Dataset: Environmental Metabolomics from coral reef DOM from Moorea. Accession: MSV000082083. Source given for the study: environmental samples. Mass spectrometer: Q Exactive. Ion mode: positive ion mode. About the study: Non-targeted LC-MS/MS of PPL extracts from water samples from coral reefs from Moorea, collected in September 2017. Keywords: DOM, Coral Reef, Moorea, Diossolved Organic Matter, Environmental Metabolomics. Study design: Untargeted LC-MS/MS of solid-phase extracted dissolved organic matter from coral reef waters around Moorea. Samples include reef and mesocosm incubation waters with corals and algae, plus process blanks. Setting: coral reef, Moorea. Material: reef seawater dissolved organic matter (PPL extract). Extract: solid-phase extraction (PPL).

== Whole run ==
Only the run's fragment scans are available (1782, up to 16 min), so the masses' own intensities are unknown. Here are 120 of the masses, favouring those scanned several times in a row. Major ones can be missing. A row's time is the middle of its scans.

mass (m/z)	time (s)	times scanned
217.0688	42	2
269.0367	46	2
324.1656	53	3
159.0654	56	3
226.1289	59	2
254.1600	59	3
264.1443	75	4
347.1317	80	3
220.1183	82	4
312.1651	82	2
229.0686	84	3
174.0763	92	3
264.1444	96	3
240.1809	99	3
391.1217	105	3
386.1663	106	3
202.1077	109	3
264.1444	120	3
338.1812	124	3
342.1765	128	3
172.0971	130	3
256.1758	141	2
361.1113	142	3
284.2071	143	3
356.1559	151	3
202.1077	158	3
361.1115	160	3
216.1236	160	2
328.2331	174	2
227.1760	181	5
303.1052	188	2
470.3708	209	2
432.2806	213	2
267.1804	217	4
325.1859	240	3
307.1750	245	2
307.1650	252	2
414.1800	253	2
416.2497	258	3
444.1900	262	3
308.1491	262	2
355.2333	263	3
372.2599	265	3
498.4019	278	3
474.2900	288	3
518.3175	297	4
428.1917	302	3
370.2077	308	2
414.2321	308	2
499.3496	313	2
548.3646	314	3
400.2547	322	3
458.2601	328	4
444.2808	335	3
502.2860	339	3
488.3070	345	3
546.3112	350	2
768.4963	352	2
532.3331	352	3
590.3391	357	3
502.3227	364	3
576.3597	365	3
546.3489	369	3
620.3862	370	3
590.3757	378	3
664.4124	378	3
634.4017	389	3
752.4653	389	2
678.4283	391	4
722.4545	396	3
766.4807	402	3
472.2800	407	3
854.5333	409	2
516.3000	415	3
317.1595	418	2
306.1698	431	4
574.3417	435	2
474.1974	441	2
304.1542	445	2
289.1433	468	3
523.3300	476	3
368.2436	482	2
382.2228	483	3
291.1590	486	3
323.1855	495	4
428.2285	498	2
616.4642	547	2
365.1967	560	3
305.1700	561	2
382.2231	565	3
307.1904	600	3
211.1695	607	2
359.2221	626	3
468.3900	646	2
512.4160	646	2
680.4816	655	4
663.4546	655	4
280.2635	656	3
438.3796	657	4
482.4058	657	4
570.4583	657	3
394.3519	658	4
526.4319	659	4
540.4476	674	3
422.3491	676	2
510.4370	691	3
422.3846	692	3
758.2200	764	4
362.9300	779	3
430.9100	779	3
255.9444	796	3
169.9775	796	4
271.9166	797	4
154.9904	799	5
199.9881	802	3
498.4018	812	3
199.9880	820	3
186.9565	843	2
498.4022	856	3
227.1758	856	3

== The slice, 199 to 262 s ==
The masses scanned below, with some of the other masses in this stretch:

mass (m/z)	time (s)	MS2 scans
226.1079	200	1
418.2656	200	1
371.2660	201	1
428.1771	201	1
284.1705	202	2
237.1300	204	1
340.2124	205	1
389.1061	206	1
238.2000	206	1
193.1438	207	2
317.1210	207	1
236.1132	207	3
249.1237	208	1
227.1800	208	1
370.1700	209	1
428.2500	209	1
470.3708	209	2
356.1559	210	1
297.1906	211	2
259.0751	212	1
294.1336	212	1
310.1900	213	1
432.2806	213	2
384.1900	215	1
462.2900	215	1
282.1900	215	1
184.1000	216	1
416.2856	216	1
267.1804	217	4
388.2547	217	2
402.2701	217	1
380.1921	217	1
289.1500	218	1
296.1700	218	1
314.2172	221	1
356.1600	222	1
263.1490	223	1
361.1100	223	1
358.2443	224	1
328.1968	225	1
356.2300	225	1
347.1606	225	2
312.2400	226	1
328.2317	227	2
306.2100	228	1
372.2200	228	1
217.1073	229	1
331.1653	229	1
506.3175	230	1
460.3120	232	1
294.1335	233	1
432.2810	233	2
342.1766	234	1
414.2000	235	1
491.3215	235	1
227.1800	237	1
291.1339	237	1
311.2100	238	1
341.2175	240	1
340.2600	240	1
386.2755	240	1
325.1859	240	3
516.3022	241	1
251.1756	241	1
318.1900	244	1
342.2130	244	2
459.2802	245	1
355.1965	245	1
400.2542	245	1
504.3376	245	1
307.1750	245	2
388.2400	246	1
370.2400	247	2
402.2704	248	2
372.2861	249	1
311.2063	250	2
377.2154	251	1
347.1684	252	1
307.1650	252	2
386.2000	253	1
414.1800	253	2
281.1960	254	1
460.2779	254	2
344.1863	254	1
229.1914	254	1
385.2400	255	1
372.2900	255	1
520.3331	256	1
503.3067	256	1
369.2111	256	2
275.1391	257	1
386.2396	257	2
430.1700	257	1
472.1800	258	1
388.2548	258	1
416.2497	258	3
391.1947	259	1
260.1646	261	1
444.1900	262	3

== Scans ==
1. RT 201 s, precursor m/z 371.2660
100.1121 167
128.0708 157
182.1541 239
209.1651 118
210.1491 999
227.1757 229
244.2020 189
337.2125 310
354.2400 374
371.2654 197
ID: [M+H]+ of C18H34N4O4, probably N'-[6-[(6-amino-6-oxohexanoyl)amino]hexyl]hexanediamide, NC(=O)CCCCC(=O)NCCCCCCNC(=O)CCCCC(N)=O. Estimated probability 0.76.
Peaks:
100.1121 = C6H14N+
128.0708 = C6H10NO2+ (*C(=O)CCCCC(N)=O)
182.1541 = C11H20NO+ (C7H15N3O3 lost)
209.1651 = C12H21N2O+ (C6H14N2O3 lost)
210.1491 = C12H20NO2+ (C6H15N3O2 lost)
227.1757 = C12H23N2O2+ (*CCCCCCNC(=O)CCCCC(N)=O)
244.2020 = C12H26N3O2+ (*NCCCCCCNC(=O)CCCCC(N)=O)
354.2400 = C18H32N3O4+ (NH3 lost)
371.2654 = C18H35N4O4+ (precursor)
Structure candidates for C18H34N4O4 [M+H]+, most likely first:
N'-[6-[(6-amino-6-oxohexanoyl)amino]hexyl]hexanediamide, NC(=O)CCCCC(=O)NCCCCCCNC(=O)CCCCC(N)=O, p=76%
other, p=24%

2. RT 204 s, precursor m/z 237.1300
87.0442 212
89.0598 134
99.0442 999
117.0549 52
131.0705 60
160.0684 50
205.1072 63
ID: Formula: undetermined. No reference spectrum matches.

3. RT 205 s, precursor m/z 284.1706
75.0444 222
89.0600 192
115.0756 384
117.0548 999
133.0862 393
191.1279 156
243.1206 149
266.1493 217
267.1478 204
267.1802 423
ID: By mass alone: 133.0862 C6H13O3+, 89.0600 C4H9O2+, 75.0444 C3H7O2+. Formula: undetermined. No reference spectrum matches.

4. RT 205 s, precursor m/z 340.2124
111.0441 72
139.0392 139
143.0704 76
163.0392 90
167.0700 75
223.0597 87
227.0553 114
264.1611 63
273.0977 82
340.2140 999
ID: Best ion formula, uncertain: C18H30NO5+. Estimated probability 0.80.
Peaks:
111.0441 = C6H7O2+
139.0392 = C7H7O3+
143.0704 = C7H11O3+ (C11H19NO2 lost)
163.0392 = C9H7O3+
167.0700 = C9H11O3+ (C9H19NO2 lost)
340.2140 = C18H30NO5+ (precursor)

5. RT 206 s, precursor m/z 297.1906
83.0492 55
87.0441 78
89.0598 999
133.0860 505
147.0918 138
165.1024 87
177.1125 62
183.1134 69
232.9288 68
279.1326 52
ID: Best ion formula, uncertain: C13H29O7+. Estimated probability 0.82.
Peaks:
83.0492 = C5H7O+
87.0441 = C4H7O2+
89.0598 = C4H9O2+
133.0860 = C6H13O3+ (C7H16O4 lost)
177.1125 = C8H17O4+ (C5H12O3 lost)

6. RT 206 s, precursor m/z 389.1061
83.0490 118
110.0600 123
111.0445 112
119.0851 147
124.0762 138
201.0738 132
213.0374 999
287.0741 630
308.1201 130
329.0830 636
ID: By mass alone: 124.0762 C7H10NO+, 111.0445 C6H7O2+, 110.0600 C6H8NO+, 83.0490 C5H7O+. Formula: undetermined. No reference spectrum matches.

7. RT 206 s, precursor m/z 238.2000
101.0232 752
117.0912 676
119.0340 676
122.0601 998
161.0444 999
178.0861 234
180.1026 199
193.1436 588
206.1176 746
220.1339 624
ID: Formula: undetermined. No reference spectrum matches.

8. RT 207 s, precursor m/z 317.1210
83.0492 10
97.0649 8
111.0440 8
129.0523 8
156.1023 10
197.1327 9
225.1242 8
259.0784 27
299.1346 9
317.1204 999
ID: Likely formula C12H22O8 ([M+Na]+, ion C12H22NaO8+). Another ion of the same compound would help confirm this. Estimated probability 0.88.
Peaks:
83.0492 = C5H7O+
97.0649 = C6H9O+
111.0440 = C6H7O2+
129.0523 = C4H10NaO3+ (C8H12O5 lost)
259.0784 = C9H16NaO7+ (C3H6O lost)
317.1204 = C12H22NaO8+ (precursor)

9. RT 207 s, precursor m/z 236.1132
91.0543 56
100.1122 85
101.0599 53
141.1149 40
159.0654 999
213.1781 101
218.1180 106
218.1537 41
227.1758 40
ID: [M+NH4]+ of C9H14O6, probably triacetin, CC(=O)OCC(COC(C)=O)OC(C)=O. Estimated probability 0.78.
Peaks:
91.0543 = C7H7+
101.0599 = C5H9O2+ (C4H9NO4 lost)
159.0654 = C7H11O4+ (C2H7NO2 lost)
Structure candidates for C9H14O6 [M+NH4]+, most likely first:
triacetin, CC(=O)OCC(COC(C)=O)OC(C)=O, p=78%
1,1-diacetyloxypropan-2-yl acetate, CC(=O)OC(C)C(OC(C)=O)OC(C)=O, p=4%
other, p=18%

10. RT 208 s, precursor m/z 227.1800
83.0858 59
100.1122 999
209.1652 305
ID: By mass alone: 83.0858 C6H11+. Formula: undetermined. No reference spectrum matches.

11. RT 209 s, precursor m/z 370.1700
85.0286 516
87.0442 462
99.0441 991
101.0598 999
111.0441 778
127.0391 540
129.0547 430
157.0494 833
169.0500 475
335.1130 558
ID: Best ion formula, uncertain: C14H28NO10+. This scan alone may not settle the call. Estimated probability 0.70.
Peaks:
85.0286 = C4H5O2+
87.0442 = C4H7O2+
99.0441 = C5H7O2+
101.0598 = C5H9O2+
111.0441 = C6H7O2+
127.0391 = C6H7O3+
129.0547 = C6H9O3+
157.0494 = C7H9O4+
169.0500 = C8H9O4+

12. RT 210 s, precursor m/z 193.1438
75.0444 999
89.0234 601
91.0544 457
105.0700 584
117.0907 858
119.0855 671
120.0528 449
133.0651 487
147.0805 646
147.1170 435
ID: Likely formula C9H20O4 ([M+H]+, ion C9H21O4+).

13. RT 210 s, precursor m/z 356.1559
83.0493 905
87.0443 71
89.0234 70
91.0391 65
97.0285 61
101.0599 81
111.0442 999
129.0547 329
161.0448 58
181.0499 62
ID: Likely formula C13H22O10 ([M+NH4]+, ion C13H26NO10+). Estimated probability 0.87.
Peaks:
83.0493 = C5H7O+
87.0443 = C4H7O2+
89.0234 = C3H5O3+
91.0391 = C3H7O3+
97.0285 = C5H5O2+
101.0599 = C5H9O2+
111.0442 = C6H7O2+
129.0547 = C6H9O3+
161.0448 = C6H9O5+ (C7H17NO5 lost)
181.0499 = C9H9O4+

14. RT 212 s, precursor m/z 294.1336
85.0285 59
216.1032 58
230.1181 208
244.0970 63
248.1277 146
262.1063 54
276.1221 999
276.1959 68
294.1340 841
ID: Likely formula C15H19NO5 ([M+H]+, ion C15H20NO5+).

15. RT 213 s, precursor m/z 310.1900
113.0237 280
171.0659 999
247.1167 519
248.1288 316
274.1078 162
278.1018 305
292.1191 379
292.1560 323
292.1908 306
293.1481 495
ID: Formula: undetermined. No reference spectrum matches.

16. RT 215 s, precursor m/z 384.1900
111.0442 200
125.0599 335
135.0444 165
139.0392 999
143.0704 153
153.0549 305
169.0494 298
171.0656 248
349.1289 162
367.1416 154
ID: By mass alone: 171.0656 C8H11O4+, 153.0549 C8H9O3+, 143.0704 C7H11O3+, 139.0392 C7H7O3+, 125.0599 C7H9O2+, 111.0442 C6H7O2+. Formula: undetermined. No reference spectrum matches.

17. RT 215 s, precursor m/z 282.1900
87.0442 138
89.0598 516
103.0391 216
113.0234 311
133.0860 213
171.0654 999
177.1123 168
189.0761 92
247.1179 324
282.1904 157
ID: Likely formula C12H24O6 ([M+NH4]+, ion C12H28NO6+). Estimated probability 0.78.
Peaks:
87.0442 = C4H7O2+
89.0598 = C4H9O2+ (C8H19NO4 lost)
103.0391 = C4H7O3+
113.0234 = C5H5O3+
133.0860 = C6H13O3+ (C6H15NO3 lost)
177.1123 = C8H17O4+ (C4H11NO2 lost)
282.1904 = C12H28NO6+ (precursor)
Structure candidates for C12H24O6 [M+NH4]+, most likely first:
18-Crown-6, C1COCCOCCOCCOCCOCCO1, p=13%
other, p=87%

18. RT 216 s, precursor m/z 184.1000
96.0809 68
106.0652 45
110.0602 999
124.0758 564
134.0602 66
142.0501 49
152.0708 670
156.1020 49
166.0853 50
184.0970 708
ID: Formula: undetermined. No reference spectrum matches.

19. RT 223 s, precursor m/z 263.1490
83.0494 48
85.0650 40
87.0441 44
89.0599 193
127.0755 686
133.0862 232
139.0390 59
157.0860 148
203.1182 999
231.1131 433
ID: By mass alone: 157.0860 C8H13O3+, 133.0862 C6H13O3+, 127.0755 C7H11O2+, 89.0599 C4H9O2+. Formula: undetermined. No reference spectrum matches.

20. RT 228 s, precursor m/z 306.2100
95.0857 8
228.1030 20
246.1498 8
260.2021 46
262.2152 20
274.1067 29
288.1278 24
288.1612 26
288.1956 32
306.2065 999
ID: By mass alone: 95.0857 C7H11+. Formula: undetermined. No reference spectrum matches.

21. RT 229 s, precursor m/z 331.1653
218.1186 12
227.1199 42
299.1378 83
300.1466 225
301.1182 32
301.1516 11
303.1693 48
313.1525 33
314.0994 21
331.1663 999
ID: Best ion formula, uncertain: C18H23N2O4+. Another ion of the same compound would help confirm this. Estimated probability 0.66.
Peaks:
218.1186 = C13H16NO2+ (C5H7NO2 lost)
300.1466 = C17H20N2O3+•
301.1182 = C16H17N2O4+ (C2H6 lost)
331.1663 = C18H23N2O4+ (precursor)

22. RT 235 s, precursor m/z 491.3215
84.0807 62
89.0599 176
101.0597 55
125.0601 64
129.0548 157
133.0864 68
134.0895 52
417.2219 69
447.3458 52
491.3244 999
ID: By mass alone: 133.0864 C6H13O3+, 129.0548 C6H9O3+, 125.0601 C7H9O2+, 101.0597 C5H9O2+, 89.0599 C4H9O2+, 84.0807 C5H10N+. Formula: undetermined. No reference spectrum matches.

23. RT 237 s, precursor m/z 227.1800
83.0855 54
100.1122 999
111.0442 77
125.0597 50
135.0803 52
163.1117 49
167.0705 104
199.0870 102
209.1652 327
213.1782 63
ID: By mass alone: 83.0855 C6H11+. Formula: undetermined. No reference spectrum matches.

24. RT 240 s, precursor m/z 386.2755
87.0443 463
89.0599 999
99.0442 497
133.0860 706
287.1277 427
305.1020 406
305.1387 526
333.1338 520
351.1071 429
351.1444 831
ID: By mass alone: 133.0860 C6H13O3+, 99.0442 C5H7O2+, 89.0599 C4H9O2+, 87.0443 C4H7O2+. Formula: undetermined. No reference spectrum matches.

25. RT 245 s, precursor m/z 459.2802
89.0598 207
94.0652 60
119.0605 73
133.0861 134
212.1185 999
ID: Best ion formula, uncertain: C20H43O11+. May be an in-source fragment.

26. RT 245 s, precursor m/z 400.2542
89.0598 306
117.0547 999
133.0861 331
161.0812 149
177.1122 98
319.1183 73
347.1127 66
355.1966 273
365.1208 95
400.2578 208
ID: Likely formula C17H34O9 ([M+NH4]+, ion C17H38NO9+). Estimated probability 0.83. Class: Carboxylic acids and derivatives.
Peaks:
89.0598 = C4H9O2+
117.0547 = C5H9O3+
133.0861 = C6H13O3+
161.0812 = C7H13O4+
177.1122 = C8H17O4+
355.1966 = C15H31O9+ (C2H7N lost)
400.2578 = C17H38NO9+ (precursor)
Structure candidates for C17H34O9 [M+NH4]+, most likely first:
CCOCCOCCOCCOCCOCCOCCOCC(=O)OC, p=50%
CCOC(=O)CCOCCOCCOCCOCCOCCOCCO, p=14%
other, p=36%

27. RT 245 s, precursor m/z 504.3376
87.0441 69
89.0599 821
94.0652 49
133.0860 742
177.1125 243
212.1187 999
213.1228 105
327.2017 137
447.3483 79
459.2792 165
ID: Best ion formula, uncertain: C22H50NO11+. Estimated probability 0.58.
Peaks:
87.0441 = C4H7O2+
89.0599 = C4H9O2+
133.0860 = C6H13O3+
177.1125 = C8H17O4+
327.2017 = C14H31O8+ (C8H19NO3 lost)
459.2792 = C20H43O11+ (C2H7N lost)
Structure candidates for C22H46O11 [M+NH4]+, most likely first:
CCOCCOCCOCCOCCOCCOCCOCCOCCOCCOCCO, p=24%
other, p=76%

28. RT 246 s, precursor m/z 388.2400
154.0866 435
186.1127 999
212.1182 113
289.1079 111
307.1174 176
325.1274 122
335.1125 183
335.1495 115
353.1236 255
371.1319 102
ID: By mass alone: 154.0866 C8H12NO2+. Formula: undetermined. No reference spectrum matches.

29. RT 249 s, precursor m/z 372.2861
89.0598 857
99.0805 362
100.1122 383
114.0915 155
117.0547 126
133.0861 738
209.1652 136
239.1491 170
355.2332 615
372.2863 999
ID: Likely formula C19H37N3O4 ([M+H]+, ion C19H38N3O4+). Estimated probability 0.83.
Peaks:
99.0805 = C6H11O+
100.1122 = C6H14N+
114.0915 = C6H12NO+
117.0547 = C5H9O3+
209.1652 = C12H21N2O+ (C7H17NO3 lost)
372.2863 = C19H38N3O4+ (precursor)

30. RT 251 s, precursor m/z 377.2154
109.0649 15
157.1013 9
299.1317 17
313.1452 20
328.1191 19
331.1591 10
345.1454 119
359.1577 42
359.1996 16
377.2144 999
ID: Best ion formula, uncertain: C16H34NaO8+. Another ion of the same compound would help confirm this.

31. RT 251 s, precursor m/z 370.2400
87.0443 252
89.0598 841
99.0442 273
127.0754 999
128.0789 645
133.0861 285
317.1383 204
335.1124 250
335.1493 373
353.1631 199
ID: By mass alone: 133.0861 C6H13O3+, 127.0754 C7H11O2+, 99.0442 C5H7O2+, 89.0598 C4H9O2+, 87.0443 C4H7O2+. Formula: undetermined. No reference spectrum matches.

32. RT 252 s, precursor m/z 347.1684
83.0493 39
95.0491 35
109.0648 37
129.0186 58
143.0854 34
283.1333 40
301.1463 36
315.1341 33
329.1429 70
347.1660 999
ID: By mass alone: 143.0854 C11H11+, 129.0186 C5H5O4+, 109.0648 C7H9O+, 95.0491 C6H7O+, 83.0493 C5H7O+. Formula: undetermined. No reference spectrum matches.

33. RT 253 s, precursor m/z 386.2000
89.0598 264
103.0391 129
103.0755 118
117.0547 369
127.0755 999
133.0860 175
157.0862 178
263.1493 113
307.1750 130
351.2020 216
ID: By mass alone: 157.0862 C8H13O3+, 133.0860 C6H13O3+, 127.0755 C7H11O2+, 117.0547 C5H9O3+, 103.0755 C5H11O2+, 103.0391 C4H7O3+, 89.0598 C4H9O2+. Tentative formulas, best first: C19H32NO5S+, score 0.43. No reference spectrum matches.

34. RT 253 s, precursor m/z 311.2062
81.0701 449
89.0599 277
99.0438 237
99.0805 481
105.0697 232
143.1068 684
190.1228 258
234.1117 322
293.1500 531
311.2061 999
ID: Likely formula C14H30O7 ([M+H]+, ion C14H31O7+). This scan alone may not settle the call. Estimated probability 0.91.
Peaks:
81.0701 = C6H9+
89.0599 = C4H9O2+
99.0438 = C5H7O2+
99.0805 = C6H11O+
105.0697 = C8H9+
143.1068 = C8H15O2+
311.2061 = C14H31O7+ (precursor)

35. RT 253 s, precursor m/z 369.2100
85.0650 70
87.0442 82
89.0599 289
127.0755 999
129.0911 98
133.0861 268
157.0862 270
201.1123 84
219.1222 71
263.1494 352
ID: By mass alone: 157.0862 C8H13O3+, 133.0861 C6H13O3+, 129.0911 C7H13O2+, 127.0755 C7H11O2+, 89.0599 C4H9O2+, 87.0442 C4H7O2+, 85.0650 C5H9O+. Formula: undetermined. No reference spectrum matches.

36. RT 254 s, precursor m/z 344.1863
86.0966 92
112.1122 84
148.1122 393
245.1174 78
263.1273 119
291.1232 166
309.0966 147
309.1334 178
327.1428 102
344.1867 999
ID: Best ion formula, uncertain: C20H26NO4+.

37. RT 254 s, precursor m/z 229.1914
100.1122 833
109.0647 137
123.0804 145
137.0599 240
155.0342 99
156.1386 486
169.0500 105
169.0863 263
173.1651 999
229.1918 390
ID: [M+H]+ of C12H24N2O2; best candidate, uncertain: N-[6-(propanoylamino)hexyl]propanamide, CCC(=O)NCCCCCCNC(=O)CC. Estimated probability 0.52. Class: Carboxylic acids and derivatives.
Peaks:
100.1122 = C6H14N+ (C6H11NO2 lost)
109.0647 = C7H9O+
123.0804 = C8H11O+
156.1386 = C9H18NO+ (C3H7NO lost)
173.1651 = C9H21N2O+ (C3H4O lost)
229.1918 = C12H25N2O2+ (precursor)
Structure candidates for C12H24N2O2 [M+H]+, most likely first:
N-[6-(propanoylamino)hexyl]propanamide, CCC(=O)NCCCCCCNC(=O)CC, p=52%
other, p=48%

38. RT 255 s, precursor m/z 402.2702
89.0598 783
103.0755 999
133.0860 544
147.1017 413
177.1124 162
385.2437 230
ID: [M+NH4]+ of C17H36O9, probably COCCOCCOCCOCCOCCOCCOCCOCCO. Estimated probability 0.77. Class: Organooxygen compounds.
Peaks:
89.0598 = C4H9O2+
103.0755 = C5H11O2+ (*CCOCCOC)
133.0860 = C6H13O3+
147.1017 = C7H15O3+ (*CCOCCOCCOC)
177.1124 = C8H17O4+
385.2437 = C17H37O9+ (NH3 lost)
Structure candidates for C17H36O9 [M+NH4]+, most likely first:
COCCOCCOCCOCCOCCOCCOCCOCCO, p=77%
other, p=23%

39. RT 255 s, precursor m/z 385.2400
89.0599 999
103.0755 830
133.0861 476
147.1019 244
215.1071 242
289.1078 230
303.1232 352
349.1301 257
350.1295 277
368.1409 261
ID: By mass alone: 147.1019 C7H15O3+, 133.0861 C6H13O3+, 103.0755 C5H11O2+, 89.0599 C4H9O2+. Formula: undetermined. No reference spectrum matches.

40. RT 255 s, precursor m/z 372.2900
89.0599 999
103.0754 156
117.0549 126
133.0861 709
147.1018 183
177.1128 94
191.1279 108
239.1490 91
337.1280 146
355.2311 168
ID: By mass alone: 147.1018 C7H15O3+, 133.0861 C6H13O3+, 117.0549 C5H9O3+, 103.0754 C5H11O2+, 89.0599 C4H9O2+. Formula: undetermined. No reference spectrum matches.

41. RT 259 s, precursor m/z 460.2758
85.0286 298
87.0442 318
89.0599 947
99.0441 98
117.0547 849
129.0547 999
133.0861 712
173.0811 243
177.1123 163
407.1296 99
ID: Best ion formula, uncertain: C19H42NO11+. Estimated probability 0.51.
Peaks:
85.0286 = C4H5O2+
87.0442 = C4H7O2+
89.0599 = C4H9O2+
99.0441 = C5H7O2+
117.0547 = C5H9O3+
129.0547 = C6H9O3+
133.0861 = C6H13O3+
173.0811 = C8H13O4+
177.1123 = C8H17O4+

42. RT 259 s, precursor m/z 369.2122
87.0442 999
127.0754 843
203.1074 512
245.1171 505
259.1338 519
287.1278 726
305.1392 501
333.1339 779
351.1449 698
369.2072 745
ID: Likely formula C16H32O9 ([M+H]+, ion C16H33O9+). This scan alone may not settle the call. Estimated probability 0.89.
Peaks:
87.0442 = C4H7O2+
127.0754 = C7H11O2+
Structure candidates for C16H32O9 [M+H]+, most likely first:
COC(=O)CCOCCOCCOCCOCCOCCOCCO, p=22%
other, p=78%

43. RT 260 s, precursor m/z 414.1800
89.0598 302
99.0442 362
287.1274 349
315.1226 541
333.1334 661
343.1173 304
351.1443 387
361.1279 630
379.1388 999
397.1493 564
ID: Likely metal adduct ion. Estimated probability 0.60.

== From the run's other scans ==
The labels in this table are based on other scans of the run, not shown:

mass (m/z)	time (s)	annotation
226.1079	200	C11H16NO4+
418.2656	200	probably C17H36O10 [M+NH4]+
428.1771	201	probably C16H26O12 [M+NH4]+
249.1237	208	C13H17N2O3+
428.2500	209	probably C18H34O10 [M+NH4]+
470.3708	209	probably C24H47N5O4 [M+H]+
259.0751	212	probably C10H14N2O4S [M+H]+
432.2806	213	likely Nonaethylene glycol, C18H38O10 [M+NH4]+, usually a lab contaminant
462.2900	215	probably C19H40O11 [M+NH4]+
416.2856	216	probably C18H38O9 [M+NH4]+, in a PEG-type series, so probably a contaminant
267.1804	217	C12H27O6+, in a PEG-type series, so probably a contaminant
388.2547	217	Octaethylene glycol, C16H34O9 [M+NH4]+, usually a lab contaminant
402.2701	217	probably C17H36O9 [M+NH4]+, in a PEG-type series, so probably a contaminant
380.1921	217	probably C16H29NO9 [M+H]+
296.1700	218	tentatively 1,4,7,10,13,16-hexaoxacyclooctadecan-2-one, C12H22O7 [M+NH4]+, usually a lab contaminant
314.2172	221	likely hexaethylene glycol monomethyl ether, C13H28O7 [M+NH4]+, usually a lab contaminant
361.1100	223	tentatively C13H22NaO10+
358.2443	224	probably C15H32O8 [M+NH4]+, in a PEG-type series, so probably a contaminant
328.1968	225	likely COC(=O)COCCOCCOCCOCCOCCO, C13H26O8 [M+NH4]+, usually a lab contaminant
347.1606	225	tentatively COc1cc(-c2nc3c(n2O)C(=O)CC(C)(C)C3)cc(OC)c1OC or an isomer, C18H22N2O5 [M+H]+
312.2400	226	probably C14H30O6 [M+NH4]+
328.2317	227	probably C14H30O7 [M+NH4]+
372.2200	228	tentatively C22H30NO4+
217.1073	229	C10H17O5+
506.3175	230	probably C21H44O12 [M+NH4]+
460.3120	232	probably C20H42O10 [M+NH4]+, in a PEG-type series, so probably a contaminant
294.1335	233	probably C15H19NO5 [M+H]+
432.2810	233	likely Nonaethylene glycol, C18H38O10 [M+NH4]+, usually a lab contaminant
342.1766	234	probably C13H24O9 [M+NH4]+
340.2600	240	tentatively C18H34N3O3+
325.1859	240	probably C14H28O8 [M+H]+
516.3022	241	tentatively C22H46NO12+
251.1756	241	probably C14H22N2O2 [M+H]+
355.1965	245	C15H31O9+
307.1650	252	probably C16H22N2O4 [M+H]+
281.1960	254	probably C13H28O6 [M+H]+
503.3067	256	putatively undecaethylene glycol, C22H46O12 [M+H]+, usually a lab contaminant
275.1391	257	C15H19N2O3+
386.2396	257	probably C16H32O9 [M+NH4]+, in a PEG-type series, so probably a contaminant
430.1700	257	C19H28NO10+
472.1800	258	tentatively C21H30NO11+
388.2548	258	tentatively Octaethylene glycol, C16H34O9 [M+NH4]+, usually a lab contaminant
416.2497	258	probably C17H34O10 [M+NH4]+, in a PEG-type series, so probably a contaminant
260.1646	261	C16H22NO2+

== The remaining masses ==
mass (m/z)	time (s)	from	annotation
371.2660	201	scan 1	likely N'-[6-[(6-amino-6-oxohexanoyl)amino]hexyl]hexanediamide, C18H34N4O4 [M+H]+, usually a lab contaminant
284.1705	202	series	probably a PEG-type polymer or detergent, one of a series 44.026 Da apart in neutral mass
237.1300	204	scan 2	no label
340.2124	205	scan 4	tentatively C18H30NO5+
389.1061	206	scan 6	no label
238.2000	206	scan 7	no label
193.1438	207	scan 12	probably C9H20O4 [M+H]+
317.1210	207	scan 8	probably C12H22O8 [M+Na]+
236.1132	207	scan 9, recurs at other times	likely triacetin, C9H14O6 [M+NH4]+ (perhaps background, or a peak's tail)
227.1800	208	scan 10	no label
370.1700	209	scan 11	tentatively C14H28NO10+
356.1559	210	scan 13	probably C13H22O10 [M+NH4]+
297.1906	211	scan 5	tentatively C13H29O7+
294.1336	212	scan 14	probably C15H19NO5 [M+H]+
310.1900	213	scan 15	no label
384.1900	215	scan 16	no label
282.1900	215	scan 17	probably C12H24O6 [M+NH4]+
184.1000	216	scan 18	no label
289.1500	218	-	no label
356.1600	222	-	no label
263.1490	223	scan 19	no label
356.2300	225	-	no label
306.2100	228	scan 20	no label
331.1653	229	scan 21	tentatively C18H23N2O4+
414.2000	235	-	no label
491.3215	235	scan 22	no label
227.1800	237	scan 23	no label
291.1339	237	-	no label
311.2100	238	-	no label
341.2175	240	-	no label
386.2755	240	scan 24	no label
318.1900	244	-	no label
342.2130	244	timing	probably [M+NH4]+ of the molecule that gives 325.1859 (C14H28O8)
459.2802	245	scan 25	tentatively C20H43O11+, in a PEG-type series, so probably a contaminant
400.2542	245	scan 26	probably C17H34O9 [M+NH4]+
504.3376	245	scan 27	tentatively C22H50NO11+, in a PEG-type series, so probably a contaminant
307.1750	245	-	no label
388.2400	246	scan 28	no label
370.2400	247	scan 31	no label
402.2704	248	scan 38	likely COCCOCCOCCOCCOCCOCCOCCOCCO, C17H36O9 [M+NH4]+, usually a lab contaminant
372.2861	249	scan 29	probably C19H37N3O4 [M+H]+
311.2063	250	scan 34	probably C14H30O7 [M+H]+, in a PEG-type series, so probably a contaminant
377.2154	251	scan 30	tentatively C16H34NaO8+
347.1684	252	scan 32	no label
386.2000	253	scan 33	no label
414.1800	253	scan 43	probably a metal adduct ion
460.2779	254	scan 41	tentatively C19H42NO11+
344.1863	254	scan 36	tentatively C20H26NO4+
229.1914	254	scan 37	tentatively N-[6-(propanoylamino)hexyl]propanamide, C12H24N2O2 [M+H]+
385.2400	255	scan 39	no label
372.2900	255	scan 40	no label
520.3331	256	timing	probably [M+NH4]+ of the molecule that gives 503.3067 (putatively undecaethylene glycol), usually a lab contaminant
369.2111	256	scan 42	probably C16H32O9 [M+H]+
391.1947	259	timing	probably [M+Na]+ of the molecule that gives 386.2396 (C16H32O9), in a PEG-type series, so probably a contaminant
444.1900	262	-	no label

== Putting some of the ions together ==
- At 240 s, 2 masses probably come from one molecule, C14H28O8: 325.1859 [M+H]+ and 342.2130 [M+NH4]+.
- At 256 s, 2 masses probably come from one molecule, putatively undecaethylene glycol (C22H46O12), usually a lab contaminant: 503.3067 [M+H]+ and 520.3331 [M+NH4]+.
- At 257 s, 2 masses probably come from one molecule, C16H32O9, in a PEG-type series, so probably a contaminant: 386.2396 [M+NH4]+ and 391.1947 [M+Na]+.